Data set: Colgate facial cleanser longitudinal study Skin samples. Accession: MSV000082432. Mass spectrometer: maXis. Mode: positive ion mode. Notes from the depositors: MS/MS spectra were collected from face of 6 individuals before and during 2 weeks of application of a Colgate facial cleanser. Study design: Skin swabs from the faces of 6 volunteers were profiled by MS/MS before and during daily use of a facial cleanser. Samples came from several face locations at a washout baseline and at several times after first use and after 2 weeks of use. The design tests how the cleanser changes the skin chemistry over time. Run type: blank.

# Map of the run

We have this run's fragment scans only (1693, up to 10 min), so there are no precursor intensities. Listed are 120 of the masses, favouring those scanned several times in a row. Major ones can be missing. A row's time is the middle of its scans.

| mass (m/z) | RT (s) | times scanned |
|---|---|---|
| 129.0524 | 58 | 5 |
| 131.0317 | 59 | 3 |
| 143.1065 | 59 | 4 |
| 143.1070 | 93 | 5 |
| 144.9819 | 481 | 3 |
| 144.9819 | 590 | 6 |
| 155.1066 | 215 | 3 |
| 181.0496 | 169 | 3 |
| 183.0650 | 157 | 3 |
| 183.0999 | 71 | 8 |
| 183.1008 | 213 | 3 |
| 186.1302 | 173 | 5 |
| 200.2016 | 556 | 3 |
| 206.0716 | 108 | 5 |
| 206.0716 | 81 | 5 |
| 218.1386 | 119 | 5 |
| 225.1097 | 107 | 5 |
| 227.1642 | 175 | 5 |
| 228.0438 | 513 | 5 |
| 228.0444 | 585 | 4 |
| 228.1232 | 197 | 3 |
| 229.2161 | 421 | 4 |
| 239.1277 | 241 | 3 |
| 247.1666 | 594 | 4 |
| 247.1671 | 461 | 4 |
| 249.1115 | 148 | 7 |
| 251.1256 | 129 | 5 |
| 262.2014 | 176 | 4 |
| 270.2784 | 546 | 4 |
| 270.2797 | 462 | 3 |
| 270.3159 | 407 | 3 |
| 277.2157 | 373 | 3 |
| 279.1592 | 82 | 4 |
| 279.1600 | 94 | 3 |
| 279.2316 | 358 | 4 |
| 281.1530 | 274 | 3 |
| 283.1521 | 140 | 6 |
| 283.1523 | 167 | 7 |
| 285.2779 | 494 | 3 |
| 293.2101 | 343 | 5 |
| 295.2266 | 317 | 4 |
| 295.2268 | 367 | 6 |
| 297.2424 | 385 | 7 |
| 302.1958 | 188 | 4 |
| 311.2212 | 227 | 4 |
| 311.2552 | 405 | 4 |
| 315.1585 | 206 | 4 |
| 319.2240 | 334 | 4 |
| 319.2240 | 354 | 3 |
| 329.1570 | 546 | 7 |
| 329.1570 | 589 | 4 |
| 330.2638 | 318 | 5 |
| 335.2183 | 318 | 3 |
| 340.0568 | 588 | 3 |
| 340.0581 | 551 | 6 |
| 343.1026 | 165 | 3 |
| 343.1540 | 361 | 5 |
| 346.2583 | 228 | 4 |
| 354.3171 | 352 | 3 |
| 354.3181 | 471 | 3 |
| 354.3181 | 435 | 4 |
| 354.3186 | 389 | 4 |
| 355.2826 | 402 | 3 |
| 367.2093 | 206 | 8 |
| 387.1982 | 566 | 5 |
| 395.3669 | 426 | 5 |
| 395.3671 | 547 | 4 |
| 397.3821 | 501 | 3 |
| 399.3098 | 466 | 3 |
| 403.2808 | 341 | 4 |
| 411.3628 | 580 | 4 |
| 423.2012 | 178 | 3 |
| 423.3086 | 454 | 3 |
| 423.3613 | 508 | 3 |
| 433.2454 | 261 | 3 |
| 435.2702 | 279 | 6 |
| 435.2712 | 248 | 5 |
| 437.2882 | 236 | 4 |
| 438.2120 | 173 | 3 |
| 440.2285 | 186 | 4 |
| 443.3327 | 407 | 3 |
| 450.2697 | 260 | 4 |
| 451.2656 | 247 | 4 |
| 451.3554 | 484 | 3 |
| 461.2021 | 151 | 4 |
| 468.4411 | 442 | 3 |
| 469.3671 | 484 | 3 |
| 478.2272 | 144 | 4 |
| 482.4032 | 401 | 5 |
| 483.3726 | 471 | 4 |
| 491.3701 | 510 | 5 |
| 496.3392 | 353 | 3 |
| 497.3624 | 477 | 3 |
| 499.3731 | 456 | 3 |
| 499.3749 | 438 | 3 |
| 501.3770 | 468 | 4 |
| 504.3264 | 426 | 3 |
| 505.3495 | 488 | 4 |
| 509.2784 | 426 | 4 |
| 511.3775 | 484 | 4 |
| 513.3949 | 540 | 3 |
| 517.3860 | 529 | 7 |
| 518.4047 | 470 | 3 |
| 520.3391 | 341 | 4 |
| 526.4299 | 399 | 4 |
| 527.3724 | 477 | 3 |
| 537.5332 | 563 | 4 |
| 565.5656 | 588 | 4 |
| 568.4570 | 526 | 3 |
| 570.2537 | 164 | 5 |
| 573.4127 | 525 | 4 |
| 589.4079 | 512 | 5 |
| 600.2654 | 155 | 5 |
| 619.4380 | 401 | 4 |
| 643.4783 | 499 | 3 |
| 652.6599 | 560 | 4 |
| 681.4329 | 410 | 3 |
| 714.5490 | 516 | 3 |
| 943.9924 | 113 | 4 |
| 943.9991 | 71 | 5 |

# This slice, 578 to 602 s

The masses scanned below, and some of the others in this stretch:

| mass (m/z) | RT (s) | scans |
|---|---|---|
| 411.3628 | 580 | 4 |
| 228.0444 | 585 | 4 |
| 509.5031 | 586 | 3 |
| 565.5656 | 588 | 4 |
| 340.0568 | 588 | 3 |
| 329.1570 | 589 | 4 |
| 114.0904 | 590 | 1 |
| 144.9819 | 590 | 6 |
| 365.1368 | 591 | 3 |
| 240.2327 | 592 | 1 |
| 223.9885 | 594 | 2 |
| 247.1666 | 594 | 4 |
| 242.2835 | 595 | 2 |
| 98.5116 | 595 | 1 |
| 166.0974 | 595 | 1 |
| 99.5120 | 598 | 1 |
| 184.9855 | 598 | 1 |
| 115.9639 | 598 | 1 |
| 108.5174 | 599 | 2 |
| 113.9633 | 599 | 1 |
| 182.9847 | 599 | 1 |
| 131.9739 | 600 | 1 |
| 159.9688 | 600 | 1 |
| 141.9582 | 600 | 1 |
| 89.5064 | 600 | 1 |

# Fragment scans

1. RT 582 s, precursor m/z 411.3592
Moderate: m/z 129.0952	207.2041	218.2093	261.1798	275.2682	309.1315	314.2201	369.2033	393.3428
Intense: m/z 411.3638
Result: Best ion formula, uncertain: C29H47O+. A better scan would help confirm this.

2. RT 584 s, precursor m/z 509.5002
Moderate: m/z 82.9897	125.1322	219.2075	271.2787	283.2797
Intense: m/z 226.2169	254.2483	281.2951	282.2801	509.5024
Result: Best ion formula, uncertain: C32H65N2O2+. A better scan would help confirm this. Confidence 0.77.
Peaks:
509.5024 precursor
282.2801 C18H36NO+
281.2951 C18H37N2+
254.2483 C16H32NO+
226.2169 C14H28NO+
219.2075 C11H27N2O2+
125.1322 C9H17+
Chance of each structure for C32H64N2O2 [M+H]+:
N-[2-(tetradecanoylamino)ethyl]hexadecanamide, CCCCCCCCCCCCCCCC(=O)NCCNC(=O)CCCCCCCCCCCCC: 0.10
other: 0.90

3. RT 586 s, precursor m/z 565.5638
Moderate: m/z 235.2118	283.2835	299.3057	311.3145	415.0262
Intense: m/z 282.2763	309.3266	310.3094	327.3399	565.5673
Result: Likely N-[2-(hexadecanoylamino)ethyl]octadecanamide, CCCCCCCCCCCCCCCCCC(=O)NCCNC(=O)CCCCCCCCCCCCCCC or a close isomer (C36H72N2O2, [M+H]+). A better scan would help confirm this. Confidence 0.74.
Peaks:
565.5673 precursor
310.3094 C20H40NO+
309.3266 C20H41N2+
299.3057 C18H39N2O+
282.2763 C18H36NO+

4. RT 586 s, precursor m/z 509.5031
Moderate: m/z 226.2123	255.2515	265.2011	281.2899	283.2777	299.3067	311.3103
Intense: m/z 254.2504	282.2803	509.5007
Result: Best ion formula, uncertain: C32H65N2O2+. A better scan would help confirm this.

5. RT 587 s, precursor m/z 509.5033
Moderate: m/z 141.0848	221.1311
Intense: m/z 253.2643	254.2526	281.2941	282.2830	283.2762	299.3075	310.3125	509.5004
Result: Best ion formula, uncertain: C32H65N2O2+. A better scan would help confirm this. Much of the strong signal is not assigned to this ion.

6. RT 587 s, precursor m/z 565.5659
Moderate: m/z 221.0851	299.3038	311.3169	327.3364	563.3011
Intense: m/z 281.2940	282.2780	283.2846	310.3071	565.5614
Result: Best ion formula, uncertain: C36H73N2O2+. Confidence 0.54.
Peaks:
565.5614 precursor
327.3364 C20H43N2O+
299.3038 C18H39N2O+
282.2780 C18H36NO+
281.2940 C18H37N2+
Chance of each structure for C36H72N2O2 [M+H]+:
N-[2-(hexadecanoylamino)ethyl]octadecanamide, CCCCCCCCCCCCCCCCCC(=O)NCCNC(=O)CCCCCCCCCCCCCCC: 0.26
N-[4-(hexadecanoylamino)butyl]hexadecanamide, CCCCCCCCCCCCCCCC(=O)NCCCCNC(=O)CCCCCCCCCCCCCCC: 0.06
other: 0.68

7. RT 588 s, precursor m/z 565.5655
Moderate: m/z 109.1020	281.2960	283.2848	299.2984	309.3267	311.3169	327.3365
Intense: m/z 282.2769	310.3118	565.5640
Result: Likely N-[2-(hexadecanoylamino)ethyl]octadecanamide, CCCCCCCCCCCCCCCCCC(=O)NCCNC(=O)CCCCCCCCCCCCCCC or a close isomer (C36H72N2O2, [M+H]+). Confidence 0.74.
Peaks:
565.5640 precursor
327.3365 C20H43N2O+
310.3118 C20H40NO+
309.3267 C20H41N2+
282.2769 C18H36NO+
281.2960 C18H37N2+
109.1020 C8H13+

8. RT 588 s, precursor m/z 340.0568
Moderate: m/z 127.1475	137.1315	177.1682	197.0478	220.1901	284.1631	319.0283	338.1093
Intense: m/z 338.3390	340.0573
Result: Fragments with one fitting formula: 127.1475 C9H19+. No formula scored well. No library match.

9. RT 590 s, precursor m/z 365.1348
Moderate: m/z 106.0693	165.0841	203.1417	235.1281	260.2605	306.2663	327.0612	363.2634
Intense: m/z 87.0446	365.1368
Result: Best ion formula, uncertain: C20H22NaO5+. Another ion of the same compound would help confirm this.

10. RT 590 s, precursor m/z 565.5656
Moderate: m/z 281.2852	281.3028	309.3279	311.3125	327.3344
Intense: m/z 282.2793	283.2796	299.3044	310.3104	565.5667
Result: Best ion formula, uncertain: C36H73N2O2+. Confidence 0.75.
Peaks:
565.5667 precursor
327.3344 C20H43N2O+
310.3104 C20H40NO+
309.3279 C20H41N2+
299.3044 C18H39N2O+
282.2793 C18H36NO+
281.2852 C19H37O+
Chance of each structure for C36H72N2O2 [M+H]+:
N-[2-(hexadecanoylamino)ethyl]octadecanamide, CCCCCCCCCCCCCCCCCC(=O)NCCNC(=O)CCCCCCCCCCCCCCC: 0.29
N-[4-(hexadecanoylamino)butyl]hexadecanamide, CCCCCCCCCCCCCCCC(=O)NCCCCNC(=O)CCCCCCCCCCCCCCC: 0.13
other: 0.58

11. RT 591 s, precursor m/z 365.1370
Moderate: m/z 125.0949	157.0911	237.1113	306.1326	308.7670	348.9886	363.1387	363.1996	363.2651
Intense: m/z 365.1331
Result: Best ion formula, uncertain: C20H22NaO5+. Another ion of the same compound would help confirm this.

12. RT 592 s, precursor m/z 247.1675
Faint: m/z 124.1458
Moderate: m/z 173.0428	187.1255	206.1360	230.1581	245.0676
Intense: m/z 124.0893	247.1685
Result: Best ion formula, uncertain: C12H19N6+. A better scan would help confirm this. Much of the strong signal is not assigned to this ion.

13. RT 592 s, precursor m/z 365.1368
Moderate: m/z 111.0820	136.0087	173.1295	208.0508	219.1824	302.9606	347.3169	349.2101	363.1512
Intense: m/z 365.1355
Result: Best ion formula, uncertain: C20H22NaO5+. Another ion of the same compound would help confirm this.

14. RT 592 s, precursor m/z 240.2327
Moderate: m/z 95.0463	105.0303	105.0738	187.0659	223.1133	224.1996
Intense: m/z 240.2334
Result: Best ion formula, uncertain: C15H30NO+. A better scan would help confirm this.

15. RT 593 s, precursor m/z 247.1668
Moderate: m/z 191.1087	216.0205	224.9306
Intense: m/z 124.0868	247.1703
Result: The ion is C12H19N6+. A better scan would help confirm this. Confidence 0.92.
Peaks:
124.0868 C6H10N3+

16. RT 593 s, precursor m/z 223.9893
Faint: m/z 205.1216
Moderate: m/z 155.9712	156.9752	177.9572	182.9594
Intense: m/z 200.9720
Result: Likely inorganic or metal-containing ion. Confidence 0.80.

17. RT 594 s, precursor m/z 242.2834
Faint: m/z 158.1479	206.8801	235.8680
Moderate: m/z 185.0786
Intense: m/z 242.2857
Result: Best ion formula, uncertain: C16H36N+.

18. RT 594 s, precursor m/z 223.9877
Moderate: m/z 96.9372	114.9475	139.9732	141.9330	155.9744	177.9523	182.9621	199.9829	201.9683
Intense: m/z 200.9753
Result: Likely inorganic or metal-containing ion. Confidence 0.80.

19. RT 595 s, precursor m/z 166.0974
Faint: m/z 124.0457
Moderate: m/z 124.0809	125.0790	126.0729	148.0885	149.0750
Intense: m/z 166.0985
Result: Best ion formula, uncertain: C8H12N3O+. A better scan would help confirm this.

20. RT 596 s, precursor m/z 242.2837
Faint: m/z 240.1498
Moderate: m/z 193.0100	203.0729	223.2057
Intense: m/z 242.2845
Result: Best ion formula, uncertain: C16H36N+.

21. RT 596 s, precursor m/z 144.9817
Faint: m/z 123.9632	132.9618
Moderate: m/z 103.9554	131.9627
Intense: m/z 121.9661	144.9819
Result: Best ion formula, uncertain: C5H2N2NaS+. A better scan would help confirm this. Much of the strong signal is not assigned to this ion.

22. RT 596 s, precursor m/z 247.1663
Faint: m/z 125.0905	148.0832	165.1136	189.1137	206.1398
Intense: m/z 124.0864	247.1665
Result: The ion is C12H19N6+. Confidence 0.92.
Peaks:
247.1665 precursor
206.1398 C10H16N5+ (loss of C2H3N)
165.1136 C8H13N4+ (loss of C4H6N2)
124.0864 C6H10N3+

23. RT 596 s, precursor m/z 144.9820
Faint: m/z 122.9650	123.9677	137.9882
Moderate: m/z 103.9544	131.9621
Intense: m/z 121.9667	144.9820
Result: Best ion formula, uncertain: C5H2N2NaS+. A better scan would help confirm this. Much of the strong signal is not assigned to this ion.

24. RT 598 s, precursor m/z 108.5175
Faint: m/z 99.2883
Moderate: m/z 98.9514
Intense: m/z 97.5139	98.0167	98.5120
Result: Likely inorganic or metal-containing ion. A better scan would help confirm this. Confidence 0.76.

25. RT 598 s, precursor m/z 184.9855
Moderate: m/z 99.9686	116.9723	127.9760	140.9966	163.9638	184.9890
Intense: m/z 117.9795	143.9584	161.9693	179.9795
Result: Likely inorganic or metal-containing ion. Confidence 0.80.

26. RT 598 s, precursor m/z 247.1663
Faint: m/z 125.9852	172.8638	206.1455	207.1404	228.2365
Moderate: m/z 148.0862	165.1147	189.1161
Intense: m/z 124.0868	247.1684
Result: The ion is C12H19N6+. A better scan would help confirm this. Confidence 0.95.
Peaks:
247.1684 precursor
148.0862 C8H10N3+ (loss of C4H9N3)
124.0868 C6H10N3+

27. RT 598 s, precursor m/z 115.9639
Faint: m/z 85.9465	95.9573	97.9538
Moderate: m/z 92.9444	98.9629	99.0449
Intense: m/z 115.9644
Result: Likely inorganic or metal-containing ion. A better scan would help confirm this. Confidence 0.77.

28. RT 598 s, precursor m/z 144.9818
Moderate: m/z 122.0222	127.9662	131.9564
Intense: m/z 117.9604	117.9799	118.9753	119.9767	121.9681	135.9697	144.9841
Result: Best ion formula, uncertain: C5H2N2NaS+. A better scan would help confirm this. Much of the strong signal is not assigned to this ion.

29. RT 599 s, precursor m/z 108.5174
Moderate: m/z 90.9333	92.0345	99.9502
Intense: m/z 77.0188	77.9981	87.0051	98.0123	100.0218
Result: Likely inorganic or metal-containing ion. A better scan would help confirm this. Confidence 0.78.

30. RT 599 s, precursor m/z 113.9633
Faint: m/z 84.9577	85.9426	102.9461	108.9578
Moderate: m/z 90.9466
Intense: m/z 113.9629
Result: Reads as iron adduct ion (FeC2H4NO+). A better scan would help confirm this. Confidence 0.94.

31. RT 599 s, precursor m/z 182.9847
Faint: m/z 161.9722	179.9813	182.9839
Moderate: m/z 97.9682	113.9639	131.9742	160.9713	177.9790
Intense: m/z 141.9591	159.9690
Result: Likely inorganic or metal-containing ion. Confidence 0.80.

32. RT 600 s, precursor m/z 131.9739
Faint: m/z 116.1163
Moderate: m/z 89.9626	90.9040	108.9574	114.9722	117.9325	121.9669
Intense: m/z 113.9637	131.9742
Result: Likely inorganic or metal-containing ion. Confidence 0.80.

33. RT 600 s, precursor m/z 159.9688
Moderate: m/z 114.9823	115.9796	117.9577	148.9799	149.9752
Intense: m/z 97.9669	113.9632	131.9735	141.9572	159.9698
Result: Likely inorganic or metal-containing ion. Confidence 0.80.

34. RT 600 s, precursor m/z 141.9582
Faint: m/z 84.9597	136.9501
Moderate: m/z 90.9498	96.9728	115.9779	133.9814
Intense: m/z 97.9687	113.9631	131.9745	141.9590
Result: Likely inorganic or metal-containing ion. Confidence 0.80.

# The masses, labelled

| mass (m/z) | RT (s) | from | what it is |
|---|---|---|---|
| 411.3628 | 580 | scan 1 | tentatively C29H47O+ |
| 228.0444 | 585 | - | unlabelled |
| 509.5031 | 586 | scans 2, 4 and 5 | tentatively C32H65N2O2+ |
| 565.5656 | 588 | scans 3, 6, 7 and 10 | likely N-[2-(hexadecanoylamino)ethyl]octadecanamide or an isomer, C36H72N2O2 [M+H]+, usually a lab contaminant |
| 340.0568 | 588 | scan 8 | unlabelled |
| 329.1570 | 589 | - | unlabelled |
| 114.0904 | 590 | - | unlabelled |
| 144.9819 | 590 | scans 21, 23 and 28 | tentatively C5H2N2NaS+ (the spectrum may be mixed) |
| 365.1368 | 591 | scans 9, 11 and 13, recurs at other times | tentatively C20H22NaO5+ (perhaps background, or a peak's tail) |
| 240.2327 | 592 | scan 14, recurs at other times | tentatively C15H30NO+ (perhaps background, or a peak's tail) |
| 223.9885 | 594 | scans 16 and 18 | probably an inorganic or metal-containing ion |
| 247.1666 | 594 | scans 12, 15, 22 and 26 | tentatively C12H19N6+ (the spectrum may be mixed) |
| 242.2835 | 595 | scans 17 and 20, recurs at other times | tentatively C16H36N+ (perhaps background, or a peak's tail) |
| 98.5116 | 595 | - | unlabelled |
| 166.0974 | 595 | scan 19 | tentatively C8H12N3O+ |
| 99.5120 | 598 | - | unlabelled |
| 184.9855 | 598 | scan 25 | probably an inorganic or metal-containing ion |
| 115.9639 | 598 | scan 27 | probably an inorganic or metal-containing ion |
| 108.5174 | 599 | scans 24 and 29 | probably an inorganic or metal-containing ion |
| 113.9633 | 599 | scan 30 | probably an iron adduct ion |
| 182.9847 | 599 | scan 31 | probably an inorganic or metal-containing ion |
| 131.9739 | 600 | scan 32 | probably an inorganic or metal-containing ion |
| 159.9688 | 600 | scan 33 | probably an inorganic or metal-containing ion |
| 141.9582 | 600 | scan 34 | probably an inorganic or metal-containing ion |
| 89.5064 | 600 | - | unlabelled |